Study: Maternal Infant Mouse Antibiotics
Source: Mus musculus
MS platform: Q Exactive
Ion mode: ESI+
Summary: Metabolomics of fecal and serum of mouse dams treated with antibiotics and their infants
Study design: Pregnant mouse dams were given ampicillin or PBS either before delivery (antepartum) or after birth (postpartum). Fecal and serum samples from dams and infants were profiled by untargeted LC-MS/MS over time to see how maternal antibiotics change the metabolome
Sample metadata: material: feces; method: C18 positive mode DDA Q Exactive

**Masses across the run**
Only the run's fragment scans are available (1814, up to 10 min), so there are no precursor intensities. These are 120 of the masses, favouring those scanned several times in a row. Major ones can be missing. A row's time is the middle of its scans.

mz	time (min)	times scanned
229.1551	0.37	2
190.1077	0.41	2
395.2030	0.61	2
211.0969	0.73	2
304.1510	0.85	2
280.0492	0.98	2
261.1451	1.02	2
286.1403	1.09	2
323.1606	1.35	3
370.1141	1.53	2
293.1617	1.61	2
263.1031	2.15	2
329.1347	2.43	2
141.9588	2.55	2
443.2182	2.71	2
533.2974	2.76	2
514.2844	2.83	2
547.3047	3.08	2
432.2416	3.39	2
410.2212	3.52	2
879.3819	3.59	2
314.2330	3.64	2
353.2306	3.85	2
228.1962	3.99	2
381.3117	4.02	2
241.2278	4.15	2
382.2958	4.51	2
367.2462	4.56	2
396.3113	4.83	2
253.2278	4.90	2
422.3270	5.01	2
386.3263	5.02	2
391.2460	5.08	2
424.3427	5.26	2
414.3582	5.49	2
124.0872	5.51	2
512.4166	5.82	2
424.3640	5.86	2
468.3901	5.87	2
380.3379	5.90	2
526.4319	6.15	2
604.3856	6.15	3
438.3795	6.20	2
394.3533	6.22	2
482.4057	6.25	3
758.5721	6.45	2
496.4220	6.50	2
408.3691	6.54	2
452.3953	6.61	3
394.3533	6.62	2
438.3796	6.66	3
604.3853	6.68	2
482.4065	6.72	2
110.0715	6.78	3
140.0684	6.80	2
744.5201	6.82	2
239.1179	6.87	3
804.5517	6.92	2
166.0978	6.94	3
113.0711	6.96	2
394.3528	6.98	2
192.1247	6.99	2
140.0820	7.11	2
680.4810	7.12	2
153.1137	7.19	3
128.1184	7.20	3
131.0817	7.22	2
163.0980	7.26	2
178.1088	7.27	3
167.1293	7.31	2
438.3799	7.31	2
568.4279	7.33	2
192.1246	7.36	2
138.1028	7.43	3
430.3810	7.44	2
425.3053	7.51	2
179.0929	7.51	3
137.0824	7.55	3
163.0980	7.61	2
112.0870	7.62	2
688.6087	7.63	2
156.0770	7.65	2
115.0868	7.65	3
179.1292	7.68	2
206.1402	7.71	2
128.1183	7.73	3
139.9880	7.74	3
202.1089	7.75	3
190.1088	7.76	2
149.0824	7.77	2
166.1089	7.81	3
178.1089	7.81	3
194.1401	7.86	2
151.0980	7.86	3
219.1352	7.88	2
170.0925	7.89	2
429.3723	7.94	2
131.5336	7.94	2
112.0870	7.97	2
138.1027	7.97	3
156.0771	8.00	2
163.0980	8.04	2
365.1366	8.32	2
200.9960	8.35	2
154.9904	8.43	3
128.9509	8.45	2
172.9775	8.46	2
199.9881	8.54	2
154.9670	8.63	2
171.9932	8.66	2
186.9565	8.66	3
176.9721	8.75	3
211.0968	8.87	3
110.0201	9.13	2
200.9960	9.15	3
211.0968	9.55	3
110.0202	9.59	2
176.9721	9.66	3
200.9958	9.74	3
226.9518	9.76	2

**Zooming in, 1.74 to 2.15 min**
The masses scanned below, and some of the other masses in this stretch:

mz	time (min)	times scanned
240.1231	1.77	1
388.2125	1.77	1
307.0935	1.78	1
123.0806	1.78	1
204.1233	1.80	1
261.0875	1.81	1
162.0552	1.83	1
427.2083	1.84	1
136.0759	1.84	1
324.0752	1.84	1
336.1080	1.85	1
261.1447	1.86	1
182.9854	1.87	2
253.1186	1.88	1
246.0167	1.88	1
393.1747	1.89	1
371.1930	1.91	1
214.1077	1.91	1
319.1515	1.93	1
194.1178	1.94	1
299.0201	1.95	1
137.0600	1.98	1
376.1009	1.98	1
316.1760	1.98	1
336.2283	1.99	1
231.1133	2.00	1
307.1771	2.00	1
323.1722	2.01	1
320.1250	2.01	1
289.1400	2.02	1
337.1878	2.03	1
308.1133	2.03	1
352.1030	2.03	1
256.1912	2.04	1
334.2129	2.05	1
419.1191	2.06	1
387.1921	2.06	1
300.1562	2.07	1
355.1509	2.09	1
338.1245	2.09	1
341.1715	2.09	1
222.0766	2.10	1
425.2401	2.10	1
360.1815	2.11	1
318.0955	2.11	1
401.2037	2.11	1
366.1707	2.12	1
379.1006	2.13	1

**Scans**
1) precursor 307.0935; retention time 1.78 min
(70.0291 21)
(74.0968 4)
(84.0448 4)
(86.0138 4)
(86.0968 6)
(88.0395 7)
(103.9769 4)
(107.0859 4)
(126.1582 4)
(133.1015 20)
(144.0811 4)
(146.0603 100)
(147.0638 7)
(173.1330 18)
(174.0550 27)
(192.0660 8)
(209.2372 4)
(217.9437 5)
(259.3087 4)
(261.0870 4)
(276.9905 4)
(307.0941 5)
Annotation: Tentatively 2-oxindole-3-acetyl-aspartic acid, O=C(O)CC(NC(=O)CC1C(=O)Nc2ccccc21)C(=O)O (C14H14N2O6, [M+H]+). Likely class: Carboxylic acids and derivatives.
Ranked candidates for C14H14N2O6 [M+H]+: 2-oxindole-3-acetyl-aspartic acid, O=C(O)CC(NC(=O)CC1C(=O)Nc2ccccc21)C(=O)O: 63%; something else: 37%
Peak assignments: 70.0291 = C3H4NO+; 88.0395 = C3H6NO2+; 107.0859 = C8H11+; 133.1015 = C10H13+; 144.0811 = C10H10N+; 146.0603 = C9H8NO+; 174.0550 = C10H8NO2+; 192.0660 = C10H10NO3+; 261.0870 = C13H13N2O4+ (loss of CH2O2); 307.0941 = precursor

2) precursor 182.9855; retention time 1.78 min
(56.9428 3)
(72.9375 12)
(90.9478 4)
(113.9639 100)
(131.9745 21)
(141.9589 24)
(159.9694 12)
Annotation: Likely inorganic or metal-containing ion.

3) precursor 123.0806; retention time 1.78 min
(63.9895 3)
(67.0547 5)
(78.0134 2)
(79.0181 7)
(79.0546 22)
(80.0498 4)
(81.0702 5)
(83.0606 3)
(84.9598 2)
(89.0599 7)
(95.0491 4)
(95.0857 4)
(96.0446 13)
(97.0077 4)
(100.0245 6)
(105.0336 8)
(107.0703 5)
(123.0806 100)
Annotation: C8H11O+; most likely C8H10O as [M+H]+. No structure assigned.

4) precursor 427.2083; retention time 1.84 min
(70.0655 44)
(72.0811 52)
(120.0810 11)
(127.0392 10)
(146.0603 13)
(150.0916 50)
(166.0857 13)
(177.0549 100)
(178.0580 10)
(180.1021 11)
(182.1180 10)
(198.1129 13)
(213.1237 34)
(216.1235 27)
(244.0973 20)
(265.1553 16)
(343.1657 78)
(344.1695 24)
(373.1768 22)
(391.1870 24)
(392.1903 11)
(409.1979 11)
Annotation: C20H31N2O8+; most likely C20H30N2O8 as [M+H]+. No structure assigned.
Ranked candidates for C20H30N2O8 [M+H]+: COc1cc(C=CC(=O)NCCCCNCC(=O)C(O)C(O)C(O)CO)ccc1O (in silico): 21%; something else: 79%
Peak assignments: 70.0655 = C4H8N+; 72.0811 = C4H10N+; 120.0810 = C8H10N+; 127.0392 = C6H7O3+; 146.0603 = C9H8NO+; 150.0916 = C9H12NO+; 166.0857 = C9H12NO2+; 177.0549 = C10H9O3+; 180.1021 = C10H14NO2+; 182.1180 = C10H16NO2+; 198.1129 = C10H16NO3+; 213.1237 = C10H17N2O3+; 216.1235 = C10H18NO4+; 265.1553 = C14H21N2O3+; 343.1657 = C19H23N2O4+; 373.1768 = C20H25N2O5+ (loss of 3 H2O); 391.1870 = C20H27N2O6+ (loss of 2 H2O); 409.1979 = C20H29N2O7+ (loss of H2O)

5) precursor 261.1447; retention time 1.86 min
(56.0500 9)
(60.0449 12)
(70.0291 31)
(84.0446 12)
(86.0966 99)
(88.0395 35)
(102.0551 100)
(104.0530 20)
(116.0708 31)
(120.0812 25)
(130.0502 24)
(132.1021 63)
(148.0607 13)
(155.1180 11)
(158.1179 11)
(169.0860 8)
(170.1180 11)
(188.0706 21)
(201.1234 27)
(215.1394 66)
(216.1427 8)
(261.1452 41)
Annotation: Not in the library, but it fragments like Ser-Ile (CCC(C)C(NC(=O)C(N)CO)C(=O)O) offset by +42.0106 = +C2H2O. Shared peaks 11, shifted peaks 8. So [M+H]+ of C11H20N2O5. The link is tentative.
Peak assignments: 56.0500 = C3H6N+; 60.0449 = C2H6NO+; 84.0446 = C4H6NO+; 86.0966 = C5H12N+; 88.0395 = C3H6NO2+; 102.0551 = C4H8NO2+; 116.0708 = C5H10NO2+; 130.0502 = C5H8NO3+; 132.1021 = C6H14NO2+; 155.1180 = C8H15N2O+; 170.1180 = C9H16NO2+ (loss of C2H5NO3); 201.1234 = C9H17N2O3+ (loss of C2H4O2); 215.1394 = C10H19N2O3+ (loss of CH2O2); 261.1452 = precursor

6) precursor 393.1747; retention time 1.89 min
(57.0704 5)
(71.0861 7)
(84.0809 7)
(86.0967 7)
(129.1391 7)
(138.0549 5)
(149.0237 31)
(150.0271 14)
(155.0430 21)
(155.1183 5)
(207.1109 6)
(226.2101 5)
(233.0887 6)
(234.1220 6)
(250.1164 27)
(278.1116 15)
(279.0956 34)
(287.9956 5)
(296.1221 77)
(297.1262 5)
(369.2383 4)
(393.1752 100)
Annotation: C16H26N4NaO6+; most likely C16H26N4O6 as [M+Na]+. No structure assigned.
Peak assignments: 57.0704 = C4H9+; 71.0861 = C5H11+; 84.0809 = C5H10N+; 86.0967 = C5H12N+; 129.1391 = C7H17N2+; 138.0549 = C7H8NO2+; 149.0237 = C8H5O3+; 155.0430 = C4H8N2NaO3+; 155.1183 = C8H15N2O+; 207.1109 = C9H16N2NaO2+; 233.0887 = C7H13N4O5+; 234.1220 = C10H17N3NaO2+; 250.1164 = C10H17N3NaO3+; 278.1116 = C11H17N3NaO4+; 279.0956 = C11H16N2NaO5+; 296.1221 = C11H19N3NaO5+ (loss of C5H7NO); 393.1752 = precursor

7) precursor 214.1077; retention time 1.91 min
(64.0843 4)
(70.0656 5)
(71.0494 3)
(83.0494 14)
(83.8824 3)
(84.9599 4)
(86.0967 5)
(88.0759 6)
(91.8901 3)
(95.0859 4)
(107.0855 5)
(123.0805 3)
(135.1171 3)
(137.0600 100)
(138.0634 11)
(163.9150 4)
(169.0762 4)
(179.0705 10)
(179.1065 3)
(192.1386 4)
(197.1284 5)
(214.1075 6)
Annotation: C10H16NO4+; most likely C10H12O4 as [M+NH4]+. No structure assigned.
Peak assignments: 83.0494 = C5H7O+; 95.0859 = C7H11+; 107.0855 = C8H11+; 137.0600 = C8H9O2+ (loss of C2H7NO2); 179.0705 = C10H11O3+ (loss of H2O + NH3); 214.1075 = precursor

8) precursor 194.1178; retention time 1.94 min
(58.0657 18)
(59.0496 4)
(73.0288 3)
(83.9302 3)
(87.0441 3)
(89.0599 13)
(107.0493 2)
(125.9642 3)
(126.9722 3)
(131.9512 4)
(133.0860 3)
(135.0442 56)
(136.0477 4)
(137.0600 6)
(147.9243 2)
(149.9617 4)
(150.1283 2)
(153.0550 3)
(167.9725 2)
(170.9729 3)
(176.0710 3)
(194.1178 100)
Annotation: Ion formula probably C11H16NO2+.
Ranked candidates for C11H16NO2 [M]+: (3-carboxyphenyl)methyl-trimethylazanium, C[N+](C)(C)Cc1cccc(C(=O)O)c1: 37%; (4-carboxyphenyl)methyl-trimethylazanium, C[N+](C)(C)Cc1ccc(C(=O)O)cc1: 5%; something else: 58%
Peak assignments: 58.0657 = C3H8N+; 59.0496 = C3H7O+; 73.0288 = C3H5O2+; 87.0441 = C4H7O2+; 135.0442 = C8H7O2+ (loss of C3H9N); 137.0600 = C8H9O2+ (loss of C3H7N); 194.1178 = precursor

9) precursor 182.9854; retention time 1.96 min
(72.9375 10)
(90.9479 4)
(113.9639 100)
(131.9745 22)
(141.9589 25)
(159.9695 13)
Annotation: Likely inorganic or metal-containing ion.

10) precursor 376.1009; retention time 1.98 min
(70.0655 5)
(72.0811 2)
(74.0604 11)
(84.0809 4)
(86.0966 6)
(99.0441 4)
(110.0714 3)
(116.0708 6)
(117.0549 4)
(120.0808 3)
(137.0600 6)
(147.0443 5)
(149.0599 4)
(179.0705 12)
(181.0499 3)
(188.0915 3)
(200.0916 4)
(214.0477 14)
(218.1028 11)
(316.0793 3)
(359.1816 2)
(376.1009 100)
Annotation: The ion is C16H19NNaO8+. This ion alone may not settle the call.
Peak assignments: 70.0655 = C4H8N+; 72.0811 = C4H10N+; 74.0604 = C3H8NO+; 84.0809 = C5H10N+; 86.0966 = C5H12N+; 99.0441 = C5H7O2+; 116.0708 = C5H10NO2+; 117.0549 = C5H9O3+; 120.0808 = C8H10N+; 137.0600 = C8H9O2+; 147.0443 = C9H7O2+; 149.0599 = C9H9O2+; 179.0705 = C10H11O3+; 181.0499 = C9H9O4+; 188.0915 = C8H14NO4+; 200.0916 = C9H14NO4+; 214.0477 = C10H9NNaO3+; 218.1028 = C9H16NO5+; 316.0793 = C14H15NNaO6+ (loss of C2H4O2); 376.1009 = precursor

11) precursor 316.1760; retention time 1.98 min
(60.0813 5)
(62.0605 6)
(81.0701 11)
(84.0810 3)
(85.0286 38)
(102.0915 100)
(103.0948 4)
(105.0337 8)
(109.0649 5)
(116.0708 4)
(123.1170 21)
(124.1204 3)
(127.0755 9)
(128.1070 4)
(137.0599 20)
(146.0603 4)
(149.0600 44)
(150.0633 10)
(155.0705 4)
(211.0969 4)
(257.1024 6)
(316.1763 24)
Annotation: A weak lead: CAR 8:2;O2, C15H25NO6, [M+H]+.
Peak assignments: 60.0813 = C3H10N+; 62.0605 = C2H8NO+; 81.0701 = C6H9+; 85.0286 = C4H5O2+; 102.0915 = C5H12NO+; 105.0337 = C7H5O+; 109.0649 = C7H9O+; 123.1170 = C9H15+; 127.0755 = C7H11O2+; 137.0599 = C8H9O2+; 146.0603 = C9H8NO+; 149.0600 = C9H9O2+; 155.0705 = C8H11O3+; 211.0969 = C11H15O4+; 257.1024 = C12H17O6+ (loss of C3H9N); 316.1763 = precursor

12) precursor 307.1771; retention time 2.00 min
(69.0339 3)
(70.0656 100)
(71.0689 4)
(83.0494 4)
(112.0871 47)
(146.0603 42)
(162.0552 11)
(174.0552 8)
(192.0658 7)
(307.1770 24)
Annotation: C15H23N4O3+; most likely C15H22N4O3 as [M+H]+. No structure assigned. A better scan would help confirm this.
Peak assignments: 70.0656 = C4H8N+; 112.0871 = C5H10N3+; 146.0603 = C9H8NO+; 162.0552 = C9H8NO2+; 174.0552 = C10H8NO2+; 192.0658 = C10H10NO3+; 307.1770 = precursor

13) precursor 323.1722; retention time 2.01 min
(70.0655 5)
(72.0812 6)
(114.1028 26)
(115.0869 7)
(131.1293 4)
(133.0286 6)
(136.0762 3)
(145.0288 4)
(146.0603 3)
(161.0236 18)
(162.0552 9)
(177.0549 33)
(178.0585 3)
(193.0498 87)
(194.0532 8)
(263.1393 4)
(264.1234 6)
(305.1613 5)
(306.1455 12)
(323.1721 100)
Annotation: C15H23N4O4+; most likely C15H22N4O4 as [M+H]+. No structure assigned. Likely class: Cinnamic acids and derivatives.
Peak assignments: 70.0655 = C4H8N+; 72.0812 = C4H10N+; 114.1028 = C5H12N3+; 115.0869 = C5H11N2O+; 131.1293 = C5H15N4+; 133.0286 = C8H5O2+; 145.0288 = C9H5O2+; 161.0236 = C9H5O3+; 162.0552 = C9H8NO2+; 177.0549 = C10H9O3+; 193.0498 = C10H9O4+; 263.1393 = C14H19N2O3+ (loss of CH4N2O); 264.1234 = C14H18NO4+ (loss of CH5N3); 305.1613 = C15H21N4O3+ (loss of H2O); 306.1455 = C15H20N3O4+ (loss of NH3); 323.1721 = precursor

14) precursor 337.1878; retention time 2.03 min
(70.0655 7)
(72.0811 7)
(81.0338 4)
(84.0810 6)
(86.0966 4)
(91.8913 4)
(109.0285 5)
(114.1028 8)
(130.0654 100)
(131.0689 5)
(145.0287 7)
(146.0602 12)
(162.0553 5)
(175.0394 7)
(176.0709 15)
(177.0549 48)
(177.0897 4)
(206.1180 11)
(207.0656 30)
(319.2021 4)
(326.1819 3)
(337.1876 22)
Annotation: Ion formula probably C16H25N4O4+. This spectrum alone may not be enough to confirm it.
Ranked candidates for C16H24N4O4 [M+H]+: Sinapoylagmatine, COc1cc(C=CC(=O)NCCCCN=C(N)N)cc(OC)c1O: 40%; something else: 60%
Peak assignments: 70.0655 = C4H8N+; 72.0811 = C4H10N+; 84.0810 = C5H10N+; 109.0285 = C6H5O2+; 114.1028 = C5H12N3+; 130.0654 = C9H8N+; 145.0287 = C9H5O2+; 146.0602 = C9H8NO+; 162.0553 = C9H8NO2+; 175.0394 = C10H7O3+; 176.0709 = C10H10NO2+; 177.0549 = C10H9O3+; 206.1180 = C12H16NO2+; 207.0656 = C11H11O4+; 337.1876 = precursor

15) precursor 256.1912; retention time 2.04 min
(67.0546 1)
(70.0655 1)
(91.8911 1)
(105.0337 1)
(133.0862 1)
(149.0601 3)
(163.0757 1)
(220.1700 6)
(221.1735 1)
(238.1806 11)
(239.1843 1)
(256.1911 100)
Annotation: C14H26NO3+; most likely C14H25NO3 as [M+H]+. No structure assigned.
Peak assignments: 67.0546 = C5H7+; 70.0655 = C4H8N+; 105.0337 = C7H5O+; 220.1700 = C14H22NO+ (loss of 2 H2O); 238.1806 = C14H24NO2+ (loss of H2O); 256.1911 = precursor

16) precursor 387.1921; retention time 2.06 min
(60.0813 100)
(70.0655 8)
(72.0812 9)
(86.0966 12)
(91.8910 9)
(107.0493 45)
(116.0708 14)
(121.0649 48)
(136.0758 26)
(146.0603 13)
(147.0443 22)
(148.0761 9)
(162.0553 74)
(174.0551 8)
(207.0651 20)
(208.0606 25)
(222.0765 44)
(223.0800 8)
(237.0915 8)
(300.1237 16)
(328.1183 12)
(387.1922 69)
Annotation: C21H27N2O5+; most likely C21H27N2O5 as [M]+. No structure assigned. Likely class: Carboxylic acids and derivatives.
Ranked candidates for C21H27N2O5 [M]+: C[N+](C)(C)C(Cc1ccc(O)cc1)C(=O)NC(Cc1ccc(O)cc1)C(=O)O (in silico): 22%; something else: 78%
Peak assignments: 60.0813 = C3H10N+; 70.0655 = C4H8N+; 72.0812 = C4H10N+; 86.0966 = C5H12N+; 107.0493 = C7H7O+; 116.0708 = C5H10NO2+; 121.0649 = C8H9O+; 136.0758 = C8H10NO+; 146.0603 = C9H8NO+; 147.0443 = C9H7O2+; 148.0761 = C9H10NO+; 162.0553 = C9H8NO2+; 174.0551 = C10H8NO2+; 207.0651 = C11H11O4+; 208.0606 = C10H10NO4+; 222.0765 = C11H12NO4+; 237.0915 = C16H13O2+; 300.1237 = C17H18NO4+ (loss of C4H9NO); 328.1183 = C18H18NO5+ (loss of C3H9N); 387.1922 = precursor

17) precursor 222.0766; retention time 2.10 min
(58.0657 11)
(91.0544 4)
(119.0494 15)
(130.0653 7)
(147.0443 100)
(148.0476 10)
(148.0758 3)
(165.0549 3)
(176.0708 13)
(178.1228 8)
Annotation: The ion is C11H12NO4+.
Peak assignments: 58.0657 = C3H8N+; 91.0544 = C7H7+; 119.0494 = C8H7O+; 130.0653 = C9H8N+ (loss of C2H4O4); 147.0443 = C9H7O2+ (loss of C2H5NO2); 176.0708 = C10H10NO2+ (loss of CH2O2)

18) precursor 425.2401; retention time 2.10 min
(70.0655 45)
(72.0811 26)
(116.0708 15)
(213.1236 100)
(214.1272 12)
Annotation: The ion is C20H33N4O6+. Likely class: Polypeptides.
Peak assignments: 70.0655 = C4H8N+; 72.0811 = C4H10N+; 116.0708 = C5H10NO2+; 213.1236 = C10H17N2O3+

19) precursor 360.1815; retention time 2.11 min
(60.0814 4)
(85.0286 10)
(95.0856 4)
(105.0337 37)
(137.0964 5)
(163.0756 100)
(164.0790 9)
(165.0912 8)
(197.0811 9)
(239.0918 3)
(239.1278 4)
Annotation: Tentatively Di(propylene glycol) dibenzoate, CC(COCC(C)OC(=O)c1ccccc1)OC(=O)c1ccccc1 (C20H22O5, [M+NH4]+). Likely class: Benzene and substituted derivatives.
Ranked candidates for C20H22O5 [M+NH4]+: Di(propylene glycol) dibenzoate, CC(COCC(C)OC(=O)c1ccccc1)OC(=O)c1ccccc1: 60%; 2-(2-benzoyloxypropoxy)propyl benzoate, CC(COC(=O)c1ccccc1)OCC(C)OC(=O)c1ccccc1: 14%; 2-(1-benzoyloxypropan-2-yloxy)propyl benzoate, CC(COC(=O)c1ccccc1)OC(C)COC(=O)c1ccccc1: 6%; 3-(3-benzoyloxypropoxy)propyl benzoate, O=C(OCCCOCCCOC(=O)c1ccccc1)c1ccccc1: 4%; something else: 16%
Peak assignments: 85.0286 = C4H5O2+; 95.0856 = C7H11+; 105.0337 = C7H5O+; 137.0964 = C9H13O+; 163.0756 = C10H11O2+; 165.0912 = C10H13O2+; 197.0811 = C10H13O4+

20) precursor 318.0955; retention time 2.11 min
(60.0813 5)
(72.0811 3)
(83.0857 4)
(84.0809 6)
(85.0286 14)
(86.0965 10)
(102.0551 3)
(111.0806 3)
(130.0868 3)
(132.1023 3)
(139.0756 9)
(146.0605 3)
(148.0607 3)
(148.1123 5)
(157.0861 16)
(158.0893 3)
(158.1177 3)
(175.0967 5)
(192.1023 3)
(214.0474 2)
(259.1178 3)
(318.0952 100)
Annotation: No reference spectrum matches. Candidate ion formulas, none certain: C11H21KNO7+ 0.10; C14H17NNaO6+ 0.10. By mass alone: 158.1177 C8H16NO2+, 157.0861 C8H13O3+, 148.1123 C10H14N+, 148.0607 C5H10NO4+, 139.0756 C8H11O2+, 132.1023 C6H14NO2+, 130.0868 C6H12NO2+, 111.0806 C7H11O+, 102.0551 C4H8NO2+, 86.0965 C5H12N+, 85.0286 C4H5O2+, 84.0809 C5H10N+, 83.0857 C6H11+, 72.0811 C4H10N+, 60.0813 C3H10N+. Often a marker: 86.0965 (leucine or isoleucine immonium), 85.0286 (the acylcarnitine marker), 84.0809 (lysine or pipecolate immonium); isomers are possible.

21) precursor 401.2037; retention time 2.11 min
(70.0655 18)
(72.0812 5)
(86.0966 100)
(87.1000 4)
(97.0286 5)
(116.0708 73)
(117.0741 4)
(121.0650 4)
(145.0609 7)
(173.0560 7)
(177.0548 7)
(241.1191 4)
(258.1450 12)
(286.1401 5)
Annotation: C17H29N4O7+; most likely C17H28N4O7 as [M+H]+. No structure assigned.
Peak assignments: 70.0655 = C4H8N+; 72.0812 = C4H10N+; 86.0966 = C5H12N+; 97.0286 = C5H5O2+; 116.0708 = C5H10NO2+; 121.0650 = C8H9O+; 145.0609 = C5H9N2O3+; 173.0560 = C6H9N2O4+; 177.0548 = C10H9O3+; 241.1191 = C11H17N2O4+; 258.1450 = C11H20N3O4+; 286.1401 = C12H20N3O5+

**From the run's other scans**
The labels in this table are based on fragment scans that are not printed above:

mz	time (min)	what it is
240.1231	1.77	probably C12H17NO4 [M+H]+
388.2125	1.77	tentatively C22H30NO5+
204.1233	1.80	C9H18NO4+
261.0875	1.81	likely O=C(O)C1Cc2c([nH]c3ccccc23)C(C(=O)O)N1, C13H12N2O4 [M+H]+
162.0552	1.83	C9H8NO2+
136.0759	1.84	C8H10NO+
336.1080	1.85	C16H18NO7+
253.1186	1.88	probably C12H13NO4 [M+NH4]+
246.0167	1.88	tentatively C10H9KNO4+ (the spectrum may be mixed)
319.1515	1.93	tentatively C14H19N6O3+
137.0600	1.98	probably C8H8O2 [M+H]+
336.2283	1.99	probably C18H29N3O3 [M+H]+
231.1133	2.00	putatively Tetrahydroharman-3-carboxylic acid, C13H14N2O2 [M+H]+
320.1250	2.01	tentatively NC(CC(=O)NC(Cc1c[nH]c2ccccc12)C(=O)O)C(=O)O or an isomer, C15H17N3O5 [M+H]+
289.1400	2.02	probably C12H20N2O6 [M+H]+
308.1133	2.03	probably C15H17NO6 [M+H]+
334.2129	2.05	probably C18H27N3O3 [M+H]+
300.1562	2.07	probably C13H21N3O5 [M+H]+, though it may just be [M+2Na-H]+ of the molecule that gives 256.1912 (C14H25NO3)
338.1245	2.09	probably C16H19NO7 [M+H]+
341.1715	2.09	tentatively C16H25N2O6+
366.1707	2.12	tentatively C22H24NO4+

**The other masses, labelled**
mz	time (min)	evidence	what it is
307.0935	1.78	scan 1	tentatively 2-oxindole-3-acetyl-aspartic acid, C14H14N2O6 [M+H]+
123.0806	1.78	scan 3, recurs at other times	probably C8H10O [M+H]+ (perhaps background, or a peak's tail)
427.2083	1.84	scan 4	probably C20H30N2O8 [M+H]+
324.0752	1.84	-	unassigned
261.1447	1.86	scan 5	probably C11H20N2O5 [M+H]+
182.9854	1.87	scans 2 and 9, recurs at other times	probably an inorganic or metal-containing ion (perhaps background, or a peak's tail)
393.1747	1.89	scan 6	probably C16H26N4O6 [M+Na]+
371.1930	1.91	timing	probably [M+H]+ of the molecule that gives 393.1747 (C16H26N4O6)
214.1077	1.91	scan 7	probably C10H12O4 [M+NH4]+
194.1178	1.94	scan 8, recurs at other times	tentatively C11H16NO2+ (perhaps background, or a peak's tail)
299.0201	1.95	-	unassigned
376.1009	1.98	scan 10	probably C16H19NNaO8+
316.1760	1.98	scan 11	tentatively CAR 8:2;O2, C15H25NO6 [M+H]+
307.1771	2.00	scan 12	probably C15H22N4O3 [M+H]+
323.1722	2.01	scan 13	probably C15H22N4O4 [M+H]+
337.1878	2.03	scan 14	tentatively C16H25N4O4+
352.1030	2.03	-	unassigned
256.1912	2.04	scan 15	probably C14H25NO3 [M+H]+
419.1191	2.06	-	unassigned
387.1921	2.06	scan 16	probably C21H27N2O5 [M]+
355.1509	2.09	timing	probably [M+NH4]+ of the molecule that gives 338.1245 (C16H19NO7)
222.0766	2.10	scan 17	C11H12NO4+
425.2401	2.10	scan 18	C20H33N4O6+
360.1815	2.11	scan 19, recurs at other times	tentatively Di(propylene glycol) dibenzoate, C20H22O5 [M+NH4]+, usually a lab contaminant (perhaps background, or a peak's tail)
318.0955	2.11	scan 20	unassigned
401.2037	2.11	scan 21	probably C17H28N4O7 [M+H]+
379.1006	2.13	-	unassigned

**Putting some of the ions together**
- At 1.89 min, 2 masses probably come from one molecule, C16H26N4O6: 393.1747 [M+Na]+ and 371.1930 [M+H]+.
- At 2.09 min, 2 masses probably come from one molecule, C16H19NO7: 338.1245 [M+H]+ and 355.1509 [M+NH4]+.